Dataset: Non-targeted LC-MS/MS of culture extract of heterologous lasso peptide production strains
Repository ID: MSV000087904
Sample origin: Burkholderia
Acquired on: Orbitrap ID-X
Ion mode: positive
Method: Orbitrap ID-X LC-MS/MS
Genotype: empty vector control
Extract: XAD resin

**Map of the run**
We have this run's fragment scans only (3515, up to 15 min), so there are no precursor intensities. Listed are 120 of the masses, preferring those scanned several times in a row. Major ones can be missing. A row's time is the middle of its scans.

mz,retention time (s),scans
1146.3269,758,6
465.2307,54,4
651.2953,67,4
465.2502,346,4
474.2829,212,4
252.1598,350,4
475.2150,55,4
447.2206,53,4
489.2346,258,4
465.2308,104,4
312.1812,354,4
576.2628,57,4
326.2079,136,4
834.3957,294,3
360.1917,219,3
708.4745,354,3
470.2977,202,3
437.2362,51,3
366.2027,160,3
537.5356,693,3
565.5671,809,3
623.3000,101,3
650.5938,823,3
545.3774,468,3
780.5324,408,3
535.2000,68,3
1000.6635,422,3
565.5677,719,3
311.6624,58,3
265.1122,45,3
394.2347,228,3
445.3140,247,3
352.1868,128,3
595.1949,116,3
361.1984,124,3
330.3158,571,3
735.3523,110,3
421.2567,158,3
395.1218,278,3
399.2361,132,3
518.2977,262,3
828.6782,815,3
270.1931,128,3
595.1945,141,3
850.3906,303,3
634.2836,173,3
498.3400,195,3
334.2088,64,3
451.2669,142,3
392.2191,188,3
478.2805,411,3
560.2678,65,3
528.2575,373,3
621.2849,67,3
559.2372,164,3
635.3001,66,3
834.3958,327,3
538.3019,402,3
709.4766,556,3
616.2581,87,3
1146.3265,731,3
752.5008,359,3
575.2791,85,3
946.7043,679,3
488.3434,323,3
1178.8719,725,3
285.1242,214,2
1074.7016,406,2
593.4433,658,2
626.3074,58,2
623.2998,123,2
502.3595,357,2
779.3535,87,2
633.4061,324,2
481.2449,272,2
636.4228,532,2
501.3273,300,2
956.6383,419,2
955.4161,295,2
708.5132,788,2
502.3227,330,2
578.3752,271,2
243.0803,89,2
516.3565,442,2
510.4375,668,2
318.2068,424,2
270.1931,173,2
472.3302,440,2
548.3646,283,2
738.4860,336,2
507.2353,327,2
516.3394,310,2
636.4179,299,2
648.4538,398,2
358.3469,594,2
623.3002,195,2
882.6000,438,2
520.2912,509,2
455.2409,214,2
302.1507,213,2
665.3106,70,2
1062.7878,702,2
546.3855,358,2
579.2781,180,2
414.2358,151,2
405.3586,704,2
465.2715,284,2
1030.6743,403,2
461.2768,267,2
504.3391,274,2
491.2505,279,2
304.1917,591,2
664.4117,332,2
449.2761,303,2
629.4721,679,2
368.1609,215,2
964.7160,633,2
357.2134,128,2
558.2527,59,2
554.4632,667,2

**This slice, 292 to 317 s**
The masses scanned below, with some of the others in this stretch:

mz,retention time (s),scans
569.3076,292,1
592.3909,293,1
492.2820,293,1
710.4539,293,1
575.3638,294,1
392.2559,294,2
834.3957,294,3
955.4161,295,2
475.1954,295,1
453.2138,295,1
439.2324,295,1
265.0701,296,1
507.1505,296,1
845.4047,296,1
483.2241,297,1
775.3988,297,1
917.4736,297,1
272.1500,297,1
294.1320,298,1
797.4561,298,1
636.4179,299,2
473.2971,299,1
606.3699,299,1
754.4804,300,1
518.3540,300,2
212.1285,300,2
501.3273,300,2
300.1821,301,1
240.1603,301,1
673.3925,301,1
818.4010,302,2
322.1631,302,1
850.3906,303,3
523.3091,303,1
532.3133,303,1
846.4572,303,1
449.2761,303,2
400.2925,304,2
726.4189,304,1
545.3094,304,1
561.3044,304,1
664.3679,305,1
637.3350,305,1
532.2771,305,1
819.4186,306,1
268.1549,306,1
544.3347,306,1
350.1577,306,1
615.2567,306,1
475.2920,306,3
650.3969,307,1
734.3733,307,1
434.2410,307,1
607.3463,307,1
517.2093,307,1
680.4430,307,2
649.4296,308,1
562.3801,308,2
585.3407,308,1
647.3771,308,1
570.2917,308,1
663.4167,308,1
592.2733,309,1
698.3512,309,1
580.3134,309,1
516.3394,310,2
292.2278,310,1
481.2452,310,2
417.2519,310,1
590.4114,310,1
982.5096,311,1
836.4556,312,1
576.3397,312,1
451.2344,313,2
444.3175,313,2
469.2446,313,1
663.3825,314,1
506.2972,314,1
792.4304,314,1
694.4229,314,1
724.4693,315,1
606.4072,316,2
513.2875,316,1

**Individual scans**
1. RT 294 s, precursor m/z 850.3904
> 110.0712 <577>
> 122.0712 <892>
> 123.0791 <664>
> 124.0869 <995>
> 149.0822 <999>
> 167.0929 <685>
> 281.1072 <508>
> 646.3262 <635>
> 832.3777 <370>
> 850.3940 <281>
Losses from the precursor: H2O to 832.3777. Small ions: 167.0929 C7H11N4O+, 149.0822 C7H9N4+, 124.0869 C6H10N3+, 122.0712 C6H8N3+, 110.0712 C5H8N3+. Possible markers: 110.0712 (histidine immonium).

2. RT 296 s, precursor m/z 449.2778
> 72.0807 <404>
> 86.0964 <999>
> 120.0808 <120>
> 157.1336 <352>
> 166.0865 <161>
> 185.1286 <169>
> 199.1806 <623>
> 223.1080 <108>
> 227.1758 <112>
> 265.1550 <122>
Likely formula C23H36N4O5 ([M+H]+, ion C23H37N4O5+). (p = 0.99). Likely class: Polypeptides.
Peak assignments:
m/z 72.0807 C4H10N+
m/z 86.0964 C5H12N+
m/z 120.0808 C8H10N+
m/z 157.1336 C8H17N2O+
m/z 166.0865 C9H12NO2+
m/z 185.1286 C9H17N2O2+
m/z 199.1806 C11H23N2O+
m/z 223.1080 C11H15N2O3+
m/z 227.1758 C12H23N2O2+
m/z 265.1550 C14H21N2O3+

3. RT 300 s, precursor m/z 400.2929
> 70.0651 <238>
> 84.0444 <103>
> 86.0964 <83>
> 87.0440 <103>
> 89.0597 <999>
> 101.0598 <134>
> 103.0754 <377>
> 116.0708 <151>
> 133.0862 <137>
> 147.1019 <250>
Composition C18H42NO8+; not identified further. (p = 0.94).
Peak assignments:
m/z 87.0440 C4H7O2+
m/z 89.0597 C4H9O2+
m/z 101.0598 C5H9O2+
m/z 103.0754 C5H11O2+
m/z 147.1019 C7H15O3+

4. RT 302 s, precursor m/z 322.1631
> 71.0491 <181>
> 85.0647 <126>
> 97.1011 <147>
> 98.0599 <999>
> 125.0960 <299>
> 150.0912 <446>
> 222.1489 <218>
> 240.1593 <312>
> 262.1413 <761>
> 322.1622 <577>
Composition C15H25NNaO5+; not identified further. Another ion of the same compound would help confirm this. (p = 0.91).
Peak assignments:
m/z 71.0491 C4H7O+
m/z 85.0647 C5H9O+
m/z 97.1011 C7H13+
m/z 98.0599 C5H8NO+
m/z 125.0960 C8H13O+
m/z 150.0912 C9H12NO+
m/z 222.1489 C13H20NO2+
m/z 240.1593 C13H22NO3+ (loss of C2H3NaO2)
m/z 262.1413 C13H21NNaO3+ (loss of C2H4O2)
m/z 322.1622 C15H25NNaO5+ precursor

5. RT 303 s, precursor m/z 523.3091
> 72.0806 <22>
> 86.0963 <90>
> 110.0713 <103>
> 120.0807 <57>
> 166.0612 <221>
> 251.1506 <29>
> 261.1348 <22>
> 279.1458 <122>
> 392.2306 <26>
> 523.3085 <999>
Small ions: 120.0807 C8H10N+, 110.0713 C5H8N3+, 86.0963 C5H12N+, 72.0806 C4H10N+. Possible markers: 120.0807 (phenylalanine immonium), 110.0713 (histidine immonium), 86.0963 (leucine or isoleucine immonium).

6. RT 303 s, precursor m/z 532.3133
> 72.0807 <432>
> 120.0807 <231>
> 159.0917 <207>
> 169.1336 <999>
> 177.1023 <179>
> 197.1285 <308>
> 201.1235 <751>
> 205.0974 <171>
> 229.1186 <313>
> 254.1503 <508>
Likely formula C27H41N5O6 ([M+H]+, ion C27H42N5O6+). (p = 0.98). Likely class: Polypeptides.
Peak assignments:
m/z 72.0807 C4H10N+
m/z 120.0807 C8H10N+
m/z 159.0917 C10H11N2+
m/z 169.1336 C9H17N2O+
m/z 177.1023 C10H13N2O+
m/z 197.1285 C10H17N2O2+
m/z 201.1235 C9H17N2O3+
m/z 205.0974 C11H13N2O2+
m/z 229.1186 C10H17N2O4+
m/z 254.1503 C12H20N3O3+

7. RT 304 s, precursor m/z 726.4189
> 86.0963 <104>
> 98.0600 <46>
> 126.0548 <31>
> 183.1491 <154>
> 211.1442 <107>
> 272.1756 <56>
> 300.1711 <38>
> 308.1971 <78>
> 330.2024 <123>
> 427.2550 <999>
Likely formula C37H55N7O8 ([M+H]+, ion C37H56N7O8+). (p = 0.86). Likely class: Polypeptides. A better scan would help confirm this.
Peak assignments:
m/z 86.0963 C5H12N+
m/z 98.0600 C5H8NO+
m/z 183.1491 C10H19N2O+
m/z 211.1442 C11H19N2O2+
m/z 272.1756 C16H22N3O+
m/z 308.1971 C16H26N3O3+
m/z 330.2024 C15H28N3O5+
m/z 427.2550 C20H35N4O6+

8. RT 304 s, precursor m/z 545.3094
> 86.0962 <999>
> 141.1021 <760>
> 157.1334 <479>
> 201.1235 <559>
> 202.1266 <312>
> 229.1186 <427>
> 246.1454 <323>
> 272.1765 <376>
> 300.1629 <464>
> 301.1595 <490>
Best ion formula, uncertain: C27H41N6O6+. (p = 0.54).
Peak assignments:
m/z 86.0962 C5H12N+
m/z 141.1021 C7H13N2O+
m/z 157.1334 C8H17N2O+
m/z 201.1235 C9H17N2O3+
m/z 229.1186 C10H17N2O4+
m/z 246.1454 C10H20N3O4+
m/z 272.1765 C16H22N3O+

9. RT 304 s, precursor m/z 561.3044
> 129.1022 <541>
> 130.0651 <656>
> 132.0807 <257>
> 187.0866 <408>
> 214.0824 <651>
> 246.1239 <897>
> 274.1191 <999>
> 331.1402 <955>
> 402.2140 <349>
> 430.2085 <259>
Likely formula C27H40N6O7 ([M+H]+, ion C27H41N6O7+). (p = 1.00).
Possible structures for C27H40N6O7 [M+H]+ (probability):
12% CCC(C)C(NC(=O)C(NC(=O)CNC(=O)C(Cc1c[nH]c2ccccc12)NC(=O)C(N)CO)C(C)C)C(=O)O (in silico)
8% CC(C)CC(NC(=O)C(NC(=O)CNC(=O)C(Cc1c[nH]c2ccccc12)NC(=O)C(N)CO)C(C)C)C(=O)O (in silico)
80% none of these
Peak assignments:
m/z 129.1022 C6H13N2O+
m/z 130.0651 C9H8N+
m/z 132.0807 C9H10N+
m/z 187.0866 C11H11N2O+
m/z 214.0824 C8H12N3O4+
m/z 246.1239 C13H16N3O2+
m/z 274.1191 C14H16N3O3+
m/z 331.1402 C16H19N4O4+
m/z 402.2140 C20H28N5O4+
m/z 430.2085 C21H28N5O5+

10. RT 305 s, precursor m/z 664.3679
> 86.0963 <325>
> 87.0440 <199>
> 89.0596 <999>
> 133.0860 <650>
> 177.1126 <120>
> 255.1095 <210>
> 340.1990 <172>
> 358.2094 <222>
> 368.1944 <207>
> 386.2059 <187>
Small ions: 89.0596 C4H9O2+, 87.0440 C4H7O2+, 86.0963 C5H12N+. Possible markers: 89.0596 (polyethylene glycol unit), 86.0963 (leucine or isoleucine immonium).

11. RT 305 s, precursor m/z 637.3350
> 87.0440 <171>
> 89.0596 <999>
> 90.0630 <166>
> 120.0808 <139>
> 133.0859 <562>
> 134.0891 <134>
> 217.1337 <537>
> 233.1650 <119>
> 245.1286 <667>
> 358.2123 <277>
Small ions: 120.0808 C8H10N+, 89.0596 C4H9O2+, 87.0440 C4H7O2+. Possible markers: 89.0596 (polyethylene glycol unit).

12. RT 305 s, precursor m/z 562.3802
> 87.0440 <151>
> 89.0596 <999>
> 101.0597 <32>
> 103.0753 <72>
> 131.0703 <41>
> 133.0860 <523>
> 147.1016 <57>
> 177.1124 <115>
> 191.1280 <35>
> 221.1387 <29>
Likely formula C25H52O12 ([M+NH4]+, ion C25H56NO12+). (p = 0.98). Likely class: Organooxygen compounds.
Possible structures for C25H52O12 [M+NH4]+ (probability):
6% CC(C)OCCOCCOCCOCCOCCOCCOCCOCCOCCOCCOCCO
5% CCOCCOCCOCCOCCOCCOCCOCCOCCOCCOCCOCCOC
4% CC(COCCOCCOCCOCCOCCO)OCC(C)OCC(C)OCCOCCOCCO (in silico)
85% none of these
Peak assignments:
m/z 87.0440 C4H7O2+
m/z 89.0596 C4H9O2+
m/z 103.0753 C5H11O2+
m/z 131.0703 C6H11O3+
m/z 147.1016 C7H15O3+
m/z 177.1124 C8H17O4+

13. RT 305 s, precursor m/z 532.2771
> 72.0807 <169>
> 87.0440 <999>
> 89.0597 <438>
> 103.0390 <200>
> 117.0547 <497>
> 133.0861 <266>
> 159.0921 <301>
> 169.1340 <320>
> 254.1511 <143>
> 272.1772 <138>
Small ions: 169.1340 C9H17N2O+, 159.0921 C10H11N2+, 117.0547 C5H9O3+, 103.0390 C4H7O3+, 89.0597 C4H9O2+, 87.0440 C4H7O2+, 72.0807 C4H10N+. Possible markers: 159.0921 (tryptophan immonium), 89.0597 (polyethylene glycol unit). Tentative formulas, best first: C26H38N5O7+ 0.10.

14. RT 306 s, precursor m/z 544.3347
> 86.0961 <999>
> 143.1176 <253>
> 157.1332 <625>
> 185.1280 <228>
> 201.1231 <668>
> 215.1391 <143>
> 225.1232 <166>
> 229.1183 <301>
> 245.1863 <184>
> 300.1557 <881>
Likely formula C25H45N5O8 ([M+H]+, ion C25H46N5O8+). (p = 0.96).
Peak assignments:
m/z 86.0961 C5H12N+
m/z 143.1176 C7H15N2O+
m/z 157.1332 C8H17N2O+
m/z 185.1280 C9H17N2O2+
m/z 201.1231 C9H17N2O3+
m/z 215.1391 C10H19N2O3+
m/z 225.1232 C11H17N2O3+
m/z 229.1183 C10H17N2O4+
m/z 245.1863 C12H25N2O3+
m/z 300.1557 C13H22N3O5+

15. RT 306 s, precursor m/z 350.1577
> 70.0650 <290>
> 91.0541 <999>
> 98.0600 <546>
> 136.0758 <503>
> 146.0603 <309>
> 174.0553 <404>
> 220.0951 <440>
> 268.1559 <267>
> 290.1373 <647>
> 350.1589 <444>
Best ion formula, uncertain: C16H25NNaO6+. Another ion of the same compound would help confirm this. (p = 0.86).
Peak assignments:
m/z 70.0650 C4H8N+
m/z 91.0541 C7H7+
m/z 98.0600 C5H8NO+
m/z 136.0758 C8H10NO+
m/z 146.0603 C9H8NO+
m/z 174.0553 C10H8NO2+
m/z 220.0951 C10H15NNaO3+
m/z 290.1373 C14H21NNaO4+ (loss of C2H4O2)
m/z 350.1589 C16H25NNaO6+ precursor

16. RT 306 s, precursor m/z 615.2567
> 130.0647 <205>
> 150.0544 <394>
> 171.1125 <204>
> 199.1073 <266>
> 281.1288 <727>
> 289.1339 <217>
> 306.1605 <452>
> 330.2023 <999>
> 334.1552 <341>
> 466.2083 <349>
Small ions: 171.1125 C8H15N2O2+, 130.0647 C9H8N+. Possible markers: 130.0647 (indole methylene).

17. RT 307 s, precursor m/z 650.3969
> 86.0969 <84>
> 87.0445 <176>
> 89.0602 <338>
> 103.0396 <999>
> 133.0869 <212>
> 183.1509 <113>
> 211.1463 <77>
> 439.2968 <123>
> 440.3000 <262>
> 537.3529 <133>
Likely formula C28H56O15 ([M+NH4]+, ion C28H60NO15+). (p = 0.92).
Possible structures for C28H56O15 [M+NH4]+ (probability):
6% CCOC(=O)COCCOCCOCCOCCOCCOCCOCCOCCOCCOCCOCCOCCO (in silico)
4% COC(=O)CCOCCOCCOCCOCCOCCOCCOCCOCCOCCOCCOCCOCCO
90% none of these
Peak assignments:
m/z 87.0445 C4H7O2+
m/z 89.0602 C4H9O2+
m/z 103.0396 C4H7O3+

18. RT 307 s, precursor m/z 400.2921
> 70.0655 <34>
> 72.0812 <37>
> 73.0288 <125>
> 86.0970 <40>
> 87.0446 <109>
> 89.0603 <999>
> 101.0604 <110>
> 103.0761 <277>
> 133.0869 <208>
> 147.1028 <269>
Likely formula C18H38O8 ([M+NH4]+, ion C18H42NO8+). (p = 0.83). Likely class: Organooxygen compounds.
Peak assignments:
m/z 73.0288 C3H5O2+
m/z 87.0446 C4H7O2+
m/z 89.0603 C4H9O2+
m/z 101.0604 C5H9O2+
m/z 103.0761 C5H11O2+

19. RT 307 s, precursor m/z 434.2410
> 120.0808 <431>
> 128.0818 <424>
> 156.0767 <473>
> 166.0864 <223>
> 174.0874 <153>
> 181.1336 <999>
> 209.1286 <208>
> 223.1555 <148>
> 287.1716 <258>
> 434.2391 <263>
Best ion formula, uncertain: C21H32N5O5+. (p = 0.57).
Peak assignments:
m/z 120.0808 C8H10N+
m/z 128.0818 C5H10N3O+
m/z 156.0767 C6H10N3O2+
m/z 166.0864 C9H12NO2+
m/z 174.0874 C6H12N3O3+
m/z 181.1336 C10H17N2O+
m/z 209.1286 C11H17N2O2+
m/z 223.1555 C11H19N4O+
m/z 287.1716 C12H23N4O4+
m/z 434.2391 C21H32N5O5+ precursor

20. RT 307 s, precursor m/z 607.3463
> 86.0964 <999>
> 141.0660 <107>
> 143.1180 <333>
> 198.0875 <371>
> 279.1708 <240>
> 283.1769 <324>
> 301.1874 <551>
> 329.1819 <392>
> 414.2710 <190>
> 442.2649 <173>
Best ion formula, uncertain: C29H47N6O8+. (p = 0.79).
Peak assignments:
m/z 86.0964 C5H12N+
m/z 141.0660 C6H9N2O2+
m/z 143.1180 C7H15N2O+
m/z 198.0875 C8H12N3O3+
m/z 279.1708 C15H23N2O3+
m/z 283.1769 C13H23N4O3+
m/z 301.1874 C13H25N4O4+
m/z 329.1819 C14H25N4O5+
m/z 414.2710 C19H36N5O5+
m/z 442.2649 C20H36N5O6+

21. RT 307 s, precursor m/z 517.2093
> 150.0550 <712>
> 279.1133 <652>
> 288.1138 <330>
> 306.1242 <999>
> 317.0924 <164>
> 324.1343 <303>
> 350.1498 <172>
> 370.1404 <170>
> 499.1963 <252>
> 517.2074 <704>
Likely formula C28H28N4O6 ([M+H]+, ion C28H29N4O6+). (p = 0.78).
Peak assignments:
m/z 150.0550 C8H8NO2+
m/z 279.1133 C17H15N2O2+
m/z 288.1138 C18H14N3O+
m/z 306.1242 C18H16N3O2+
m/z 317.0924 C19H13N2O3+
m/z 324.1343 C18H18N3O3+
m/z 350.1498 C20H20N3O3+
m/z 370.1404 C19H20N3O5+
m/z 499.1963 C28H27N4O5+ (loss of H2O)
m/z 517.2074 C28H29N4O6+ precursor

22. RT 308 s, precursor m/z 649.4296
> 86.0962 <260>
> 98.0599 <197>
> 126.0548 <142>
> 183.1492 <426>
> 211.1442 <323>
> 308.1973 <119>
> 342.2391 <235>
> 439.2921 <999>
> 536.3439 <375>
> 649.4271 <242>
Likely formula C33H56N6O7 ([M+H]+, ion C33H57N6O7+). (p = 0.98).
Peak assignments:
m/z 86.0962 C5H12N+
m/z 98.0599 C5H8NO+
m/z 126.0548 C6H8NO2+
m/z 183.1492 C10H19N2O+
m/z 211.1442 C11H19N2O2+
m/z 308.1973 C16H26N3O3+
m/z 342.2391 C17H32N3O4+
m/z 439.2921 C22H39N4O5+
m/z 536.3439 C27H46N5O6+
m/z 649.4271 C33H57N6O7+ precursor

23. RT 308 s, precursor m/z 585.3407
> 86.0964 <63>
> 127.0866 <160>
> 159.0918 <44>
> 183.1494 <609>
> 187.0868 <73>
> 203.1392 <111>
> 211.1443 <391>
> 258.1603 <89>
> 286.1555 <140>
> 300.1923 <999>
Best ion formula, uncertain: C30H45N6O6+. (p = 0.69).
Possible structures for C30H44N6O6 [M+H]+ (probability):
38% CCC(C)C1NC(=O)C2CCCN2C(=O)CNC(=O)C(C)NC(=O)C(Cc2ccccc2)NC(=O)C(C(C)C)NC1=O
62% none of these
Peak assignments:
m/z 86.0964 C5H12N+
m/z 127.0866 C6H11N2O+
m/z 159.0918 C10H11N2+
m/z 183.1494 C10H19N2O+
m/z 187.0868 C11H11N2O+
m/z 203.1392 C9H19N2O3+
m/z 211.1443 C11H19N2O2+
m/z 258.1603 C15H20N3O+
m/z 286.1555 C16H20N3O2+
m/z 300.1923 C14H26N3O4+

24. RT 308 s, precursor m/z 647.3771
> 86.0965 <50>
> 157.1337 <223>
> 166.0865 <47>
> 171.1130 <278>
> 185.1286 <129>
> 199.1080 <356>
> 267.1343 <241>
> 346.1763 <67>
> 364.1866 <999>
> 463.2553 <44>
Likely formula C32H50N6O8 ([M+H]+, ion C32H51N6O8+). (p = 0.99). Likely class: Polypeptides.
Possible structures for C32H50N6O8 [M+H]+ (probability):
13% CCC(C)C(NC(=O)C(C)N)C(=O)NC(C(=O)N1CCCC1C(=O)NC(C(=O)NC(Cc1ccccc1)C(=O)O)C(C)O)C(C)C (in silico)
8% CCC(C)C(NC(=O)C(C)NC(=O)C(N)C(C)C)C(=O)N1CCCC1C(=O)NC(C(=O)NC(Cc1ccccc1)C(=O)O)C(C)O (in silico)
79% none of these
Peak assignments:
m/z 86.0965 C5H12N+
m/z 157.1337 C8H17N2O+
m/z 166.0865 C9H12NO2+
m/z 171.1130 C8H15N2O2+
m/z 185.1286 C9H17N2O2+
m/z 199.1080 C9H15N2O3+
m/z 267.1343 C13H19N2O4+
m/z 346.1763 C18H24N3O4+
m/z 364.1866 C18H26N3O5+
m/z 463.2553 C23H35N4O6+

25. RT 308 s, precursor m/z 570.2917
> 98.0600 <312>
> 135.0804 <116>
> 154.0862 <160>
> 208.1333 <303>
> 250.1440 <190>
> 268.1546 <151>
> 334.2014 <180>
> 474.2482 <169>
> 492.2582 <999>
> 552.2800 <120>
Composition C28H44NO11+; not identified further. (p = 1.00).
Peak assignments:
m/z 98.0600 C5H8NO+
m/z 135.0804 C9H11O+
m/z 154.0862 C8H12NO2+
m/z 208.1333 C12H18NO2+
m/z 250.1440 C14H20NO3+
m/z 268.1546 C14H22NO4+
m/z 334.2014 C19H28NO4+
m/z 474.2482 C26H36NO7+
m/z 492.2582 C26H38NO8+ (loss of C2H6O3)
m/z 552.2800 C28H42NO10+ (loss of H2O)

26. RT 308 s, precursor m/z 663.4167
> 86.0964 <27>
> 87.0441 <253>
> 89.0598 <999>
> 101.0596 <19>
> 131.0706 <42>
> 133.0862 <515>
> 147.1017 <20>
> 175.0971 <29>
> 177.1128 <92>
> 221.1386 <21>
Best ion formula, uncertain: C30H63O15+. (p = 0.85). Likely class: Organooxygen compounds.
Peak assignments:
m/z 87.0441 C4H7O2+
m/z 89.0598 C4H9O2+
m/z 131.0706 C6H11O3+
m/z 177.1128 C8H17O4+

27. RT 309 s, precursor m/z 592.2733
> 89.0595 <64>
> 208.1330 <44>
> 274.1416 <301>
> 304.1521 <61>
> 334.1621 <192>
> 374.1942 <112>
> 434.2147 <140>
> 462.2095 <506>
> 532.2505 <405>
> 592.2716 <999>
Likely formula C28H43NO11 ([M+Na]+, ion C28H43NNaO11+). (p = 1.00).
Peak assignments:
m/z 89.0595 C4H9O2+
m/z 208.1330 C12H18NO2+
m/z 274.1416 C14H21NNaO3+
m/z 304.1521 C15H23NNaO4+
m/z 334.1621 C16H25NNaO5+
m/z 374.1942 C19H29NNaO5+
m/z 434.2147 C21H33NNaO7+
m/z 462.2095 C22H33NNaO8+
m/z 532.2505 C26H39NNaO9+ (loss of C2H4O2)
m/z 592.2716 C28H43NNaO11+ precursor

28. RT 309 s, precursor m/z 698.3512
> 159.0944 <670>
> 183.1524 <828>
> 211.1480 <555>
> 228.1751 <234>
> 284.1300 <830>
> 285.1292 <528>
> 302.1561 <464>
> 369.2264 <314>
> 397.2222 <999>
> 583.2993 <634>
Best ion formula, uncertain: C34H48N7O9+. (p = 0.58).
Peak assignments:
m/z 211.1480 C16H19+
m/z 228.1751 C16H22N+
m/z 284.1300 C20H16N2+•
m/z 285.1292 C9H21N2O8+
m/z 302.1561 C9H24N3O8+
m/z 369.2264 C20H33O6+
m/z 583.2993 C30H41N5O7+•

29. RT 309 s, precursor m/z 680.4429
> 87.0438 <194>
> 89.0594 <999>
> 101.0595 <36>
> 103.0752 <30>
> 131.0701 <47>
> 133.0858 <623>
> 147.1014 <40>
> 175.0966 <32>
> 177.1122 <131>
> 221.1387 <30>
Tentatively OCCOCCOCCOCCOCCOCCOCCCCOCCOCCOCCOCCOCCOCCOCCO or a related isomer (C30H62O15, [M+NH4]+). (p = 0.52). Likely class: Organooxygen compounds.
Peak assignments:
m/z 87.0438 C4H7O2+
m/z 89.0594 C4H9O2+
m/z 131.0701 C6H11O3+
m/z 177.1122 C8H17O4+

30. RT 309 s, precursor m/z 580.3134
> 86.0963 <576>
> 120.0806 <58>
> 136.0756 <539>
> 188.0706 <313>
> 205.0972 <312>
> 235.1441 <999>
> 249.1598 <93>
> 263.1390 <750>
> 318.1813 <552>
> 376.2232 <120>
Likely formula C31H41N5O6 ([M+H]+, ion C31H42N5O6+). (p = 0.99). Likely class: Polypeptides.
Possible structures for C31H41N5O6 [M+H]+ (probability):
18% CC(C)CC(NC(=O)C(Cc1ccc(O)cc1)NC(=O)C(N)C(C)C)C(=O)NC(Cc1c[nH]c2ccccc12)C(=O)O (in silico)
3% CC(C)CC(NC(=O)C(NC(=O)C(N)Cc1ccc(O)cc1)C(C)C)C(=O)NC(Cc1c[nH]c2ccccc12)C(=O)O (in silico)
79% none of these
Peak assignments:
m/z 86.0963 C5H12N+
m/z 120.0806 C8H10N+
m/z 136.0756 C8H10NO+
m/z 188.0706 C11H10NO2+
m/z 205.0972 C11H13N2O2+
m/z 235.1441 C13H19N2O2+
m/z 249.1598 C14H21N2O2+
m/z 263.1390 C14H19N2O3+
m/z 318.1813 C17H24N3O3+
m/z 376.2232 C20H30N3O4+

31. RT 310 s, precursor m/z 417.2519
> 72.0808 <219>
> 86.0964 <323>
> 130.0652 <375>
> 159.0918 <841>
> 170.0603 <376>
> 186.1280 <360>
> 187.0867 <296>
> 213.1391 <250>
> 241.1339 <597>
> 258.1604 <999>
Tentatively CCC(C)C(NC(=O)C(NC(=O)C(N)Cc1c[nH]c2ccccc12)C(C)C)C(=O)O or a related isomer (C22H32N4O4, [M+H]+). (p = 0.52).
Possible structures for C22H32N4O4 [M+H]+ (probability):
37% CCC(C)C(NC(=O)C(NC(=O)C(N)Cc1c[nH]c2ccccc12)C(C)C)C(=O)O
17% CC(C)CC(NC(=O)C(NC(=O)C(N)Cc1c[nH]c2ccccc12)C(C)C)C(=O)O
46% none of these
Peak assignments:
m/z 72.0808 C4H10N+
m/z 86.0964 C5H12N+
m/z 130.0652 C9H8N+
m/z 159.0918 C10H11N2+
m/z 170.0603 C11H8NO+
m/z 186.1280 C13H16N+
m/z 187.0867 C11H11N2O+
m/z 213.1391 C14H17N2+
m/z 241.1339 C15H17N2O+
m/z 258.1604 C15H20N3O+

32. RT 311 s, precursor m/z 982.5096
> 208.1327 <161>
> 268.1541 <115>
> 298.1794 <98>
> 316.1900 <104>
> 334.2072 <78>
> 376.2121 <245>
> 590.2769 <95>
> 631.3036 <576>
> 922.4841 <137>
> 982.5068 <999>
Not annotated.

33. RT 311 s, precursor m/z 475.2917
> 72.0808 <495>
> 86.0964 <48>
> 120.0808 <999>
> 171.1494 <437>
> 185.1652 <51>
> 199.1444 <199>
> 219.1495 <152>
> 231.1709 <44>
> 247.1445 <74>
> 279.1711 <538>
Likely formula C25H38N4O5 ([M+H]+, ion C25H39N4O5+). A better scan would help confirm this. (p = 0.78).
Possible structures for C25H38N4O5 [M+H]+ (probability):
10% CCC(C)C(NC(=O)C1CCCN1C(=O)C(Cc1ccccc1)NC(=O)C(N)C(C)C)C(=O)O (in silico)
4% CC(C)CC(NC(=O)C1CCCN1C(=O)C(Cc1ccccc1)NC(=O)C(N)C(C)C)C(=O)O (in silico)
86% none of these
Peak assignments:
m/z 72.0808 C4H10N+
m/z 86.0964 C5H12N+
m/z 120.0808 C8H10N+
m/z 171.1494 C9H19N2O+
m/z 185.1652 C10H21N2O+
m/z 199.1444 C10H19N2O2+
m/z 219.1495 C13H19N2O+
m/z 231.1709 C11H23N2O3+
m/z 247.1445 C14H19N2O2+
m/z 279.1711 C15H23N2O3+

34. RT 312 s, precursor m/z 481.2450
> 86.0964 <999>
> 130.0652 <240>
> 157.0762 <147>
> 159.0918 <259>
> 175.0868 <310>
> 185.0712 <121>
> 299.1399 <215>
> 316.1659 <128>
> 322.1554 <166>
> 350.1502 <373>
Best ion formula, uncertain: C26H33N4O5+. A better scan would help confirm this. (p = 0.73).
Peak assignments:
m/z 86.0964 C5H12N+
m/z 130.0652 C9H8N+
m/z 157.0762 C10H9N2+
m/z 159.0918 C10H11N2+
m/z 175.0868 C10H11N2O+
m/z 185.0712 C11H9N2O+
m/z 299.1399 C17H19N2O3+
m/z 316.1659 C17H22N3O3+
m/z 322.1554 C19H20N3O2+
m/z 350.1502 C20H20N3O3+

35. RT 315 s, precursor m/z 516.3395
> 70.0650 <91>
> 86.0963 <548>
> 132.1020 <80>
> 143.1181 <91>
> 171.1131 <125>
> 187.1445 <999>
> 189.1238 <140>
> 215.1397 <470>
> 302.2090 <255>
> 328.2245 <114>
Likely formula C24H45N5O7 ([M+H]+, ion C24H46N5O7+). (p = 0.94).
Peak assignments:
m/z 70.0650 C4H8N+
m/z 86.0963 C5H12N+
m/z 132.1020 C6H14NO2+
m/z 143.1181 C7H15N2O+
m/z 171.1131 C8H15N2O2+
m/z 187.1445 C9H19N2O2+
m/z 189.1238 C8H17N2O3+
m/z 215.1397 C10H19N2O3+

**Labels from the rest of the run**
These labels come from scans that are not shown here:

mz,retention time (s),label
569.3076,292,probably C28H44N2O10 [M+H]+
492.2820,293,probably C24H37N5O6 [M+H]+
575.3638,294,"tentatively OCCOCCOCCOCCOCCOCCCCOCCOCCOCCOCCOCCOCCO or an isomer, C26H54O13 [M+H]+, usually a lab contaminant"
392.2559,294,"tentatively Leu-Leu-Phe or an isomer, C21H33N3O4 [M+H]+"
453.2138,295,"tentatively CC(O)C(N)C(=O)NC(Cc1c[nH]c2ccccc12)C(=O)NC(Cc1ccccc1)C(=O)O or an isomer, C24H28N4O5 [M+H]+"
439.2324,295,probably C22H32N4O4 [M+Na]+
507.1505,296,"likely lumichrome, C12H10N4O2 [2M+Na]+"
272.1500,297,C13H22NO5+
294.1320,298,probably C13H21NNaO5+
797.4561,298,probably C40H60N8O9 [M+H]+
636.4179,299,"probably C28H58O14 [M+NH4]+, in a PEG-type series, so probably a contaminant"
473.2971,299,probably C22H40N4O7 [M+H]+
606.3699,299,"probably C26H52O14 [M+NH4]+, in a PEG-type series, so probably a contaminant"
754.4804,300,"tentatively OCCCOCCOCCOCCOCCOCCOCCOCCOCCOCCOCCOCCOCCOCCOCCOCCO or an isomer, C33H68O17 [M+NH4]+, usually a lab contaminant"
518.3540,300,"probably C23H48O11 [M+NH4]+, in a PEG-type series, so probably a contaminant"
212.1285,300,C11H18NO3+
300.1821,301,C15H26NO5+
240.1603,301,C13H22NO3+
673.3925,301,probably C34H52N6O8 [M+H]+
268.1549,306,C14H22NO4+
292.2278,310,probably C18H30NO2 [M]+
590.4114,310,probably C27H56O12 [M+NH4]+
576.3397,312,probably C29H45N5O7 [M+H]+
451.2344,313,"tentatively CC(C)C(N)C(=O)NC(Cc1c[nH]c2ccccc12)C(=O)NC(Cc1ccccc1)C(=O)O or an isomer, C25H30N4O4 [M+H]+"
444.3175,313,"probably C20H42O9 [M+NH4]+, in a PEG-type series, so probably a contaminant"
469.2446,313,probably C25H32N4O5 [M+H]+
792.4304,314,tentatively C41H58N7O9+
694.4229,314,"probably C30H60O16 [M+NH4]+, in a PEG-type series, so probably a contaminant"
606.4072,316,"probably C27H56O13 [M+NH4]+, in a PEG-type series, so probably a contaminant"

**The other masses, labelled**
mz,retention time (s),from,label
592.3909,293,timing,"probably [M+NH4]+ of the molecule that gives 575.3638 (tentatively OCCOCCOCCOCCOCCOCCCCOCCOCCOCCOCCOCCOCCO or an isomer), usually a lab contaminant"
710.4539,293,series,"probably an ethoxylated polymer, one of a series with steps of C2H4O"
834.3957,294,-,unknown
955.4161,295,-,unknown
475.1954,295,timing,probably [M+Na]+ of the molecule that gives 453.2138 (C24H28N4O5)
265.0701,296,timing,probably [M+Na]+ of the molecule that gives 507.1505 (likely lumichrome)
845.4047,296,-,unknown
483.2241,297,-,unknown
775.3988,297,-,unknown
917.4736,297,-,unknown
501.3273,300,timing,"probably [M+H]+ of the molecule that gives 518.3540 (C23H48O11), in a PEG-type series, so probably a contaminant"
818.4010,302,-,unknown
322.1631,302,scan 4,probably C15H25NNaO5+
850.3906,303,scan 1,unknown
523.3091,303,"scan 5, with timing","probably [M+Na]+ of the molecule that gives 518.3540 (C23H48O11), in a PEG-type series, so probably a contaminant"
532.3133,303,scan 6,probably C27H41N5O6 [M+H]+
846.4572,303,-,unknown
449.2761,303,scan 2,probably C23H36N4O5 [M+H]+
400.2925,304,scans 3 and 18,"probably C18H38O8 [M+NH4]+, in a PEG-type series, so probably a contaminant"
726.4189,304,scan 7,probably C37H55N7O8 [M+H]+
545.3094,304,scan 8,tentatively C27H41N6O6+
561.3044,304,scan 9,probably C27H40N6O7 [M+H]+
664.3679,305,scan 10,unknown
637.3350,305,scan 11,unknown
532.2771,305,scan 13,unknown
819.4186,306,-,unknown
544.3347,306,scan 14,probably C25H45N5O8 [M+H]+
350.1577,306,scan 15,tentatively C16H25NNaO6+
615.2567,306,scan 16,unknown
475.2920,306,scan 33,probably C25H38N4O5 [M+H]+
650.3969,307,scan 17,"probably C28H56O15 [M+NH4]+, in a PEG-type series, so probably a contaminant"
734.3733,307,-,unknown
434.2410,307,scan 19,tentatively C21H32N5O5+
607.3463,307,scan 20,tentatively C29H47N6O8+
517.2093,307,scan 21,probably C28H28N4O6 [M+H]+
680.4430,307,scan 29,"tentatively OCCOCCOCCOCCOCCOCCOCCCCOCCOCCOCCOCCOCCOCCOCCO or an isomer, C30H62O15 [M+NH4]+, usually a lab contaminant"
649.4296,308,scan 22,probably C33H56N6O7 [M+H]+
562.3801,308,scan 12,"probably C25H52O12 [M+NH4]+, in a PEG-type series, so probably a contaminant"
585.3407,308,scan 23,tentatively C30H45N6O6+
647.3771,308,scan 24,probably C32H50N6O8 [M+H]+
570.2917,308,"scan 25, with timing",probably [M+H]+ of the molecule that gives 592.2733 (C28H43NO11)
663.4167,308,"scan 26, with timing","probably [M+H]+ of the molecule that gives 680.4430 (C30H62O15), usually a lab contaminant"
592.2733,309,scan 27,probably C28H43NO11 [M+Na]+
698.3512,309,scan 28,tentatively C34H48N7O9+
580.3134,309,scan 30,probably C31H41N5O6 [M+H]+
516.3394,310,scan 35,probably C24H45N5O7 [M+H]+
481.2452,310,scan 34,tentatively C26H33N4O5+
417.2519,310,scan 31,"tentatively CCC(C)C(NC(=O)C(NC(=O)C(N)Cc1c[nH]c2ccccc12)C(C)C)C(=O)O or an isomer, C22H32N4O4 [M+H]+"
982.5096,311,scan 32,unknown
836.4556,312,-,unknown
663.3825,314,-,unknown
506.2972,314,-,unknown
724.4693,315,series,"probably an ethoxylated polymer, one of a series with steps of C2H4O"
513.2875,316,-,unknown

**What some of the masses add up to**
- At 294 s, 2 masses probably come from one molecule, tentatively OCCOCCOCCOCCOCCOCCCCOCCOCCOCCOCCOCCOCCO or an isomer (C26H54O13), usually a lab contaminant: 575.3638 [M+H]+ and 592.3909 [M+NH4]+.
- At 295 s, 2 masses probably come from one molecule, tentatively CC(O)C(N)C(=O)NC(Cc1c[nH]c2ccccc12)C(=O)NC(Cc1ccccc1)C(=O)O or an isomer (C24H28N4O5): 453.2138 [M+H]+ and 475.1954 [M+Na]+.
- At 296 s, 2 masses probably come from one molecule, likely lumichrome (C12H10N4O2): 507.1505 [2M+Na]+ and 265.0701 [M+Na]+.
- At 300 s, 3 masses probably come from one molecule, C23H48O11, in a PEG-type series, so probably a contaminant: 518.3540 [M+NH4]+, 501.3273 [M+H]+ and 523.3091 [M+Na]+.
- At 307 s, 2 masses probably come from one molecule, tentatively OCCOCCOCCOCCOCCOCCOCCCCOCCOCCOCCOCCOCCOCCOCCO or an isomer (C30H62O15), usually a lab contaminant: 680.4430 [M+NH4]+ and 663.4167 [M+H]+.
- At 309 s, 2 masses probably come from one molecule, C28H43NO11: 592.2733 [M+Na]+ and 570.2917 [M+H]+.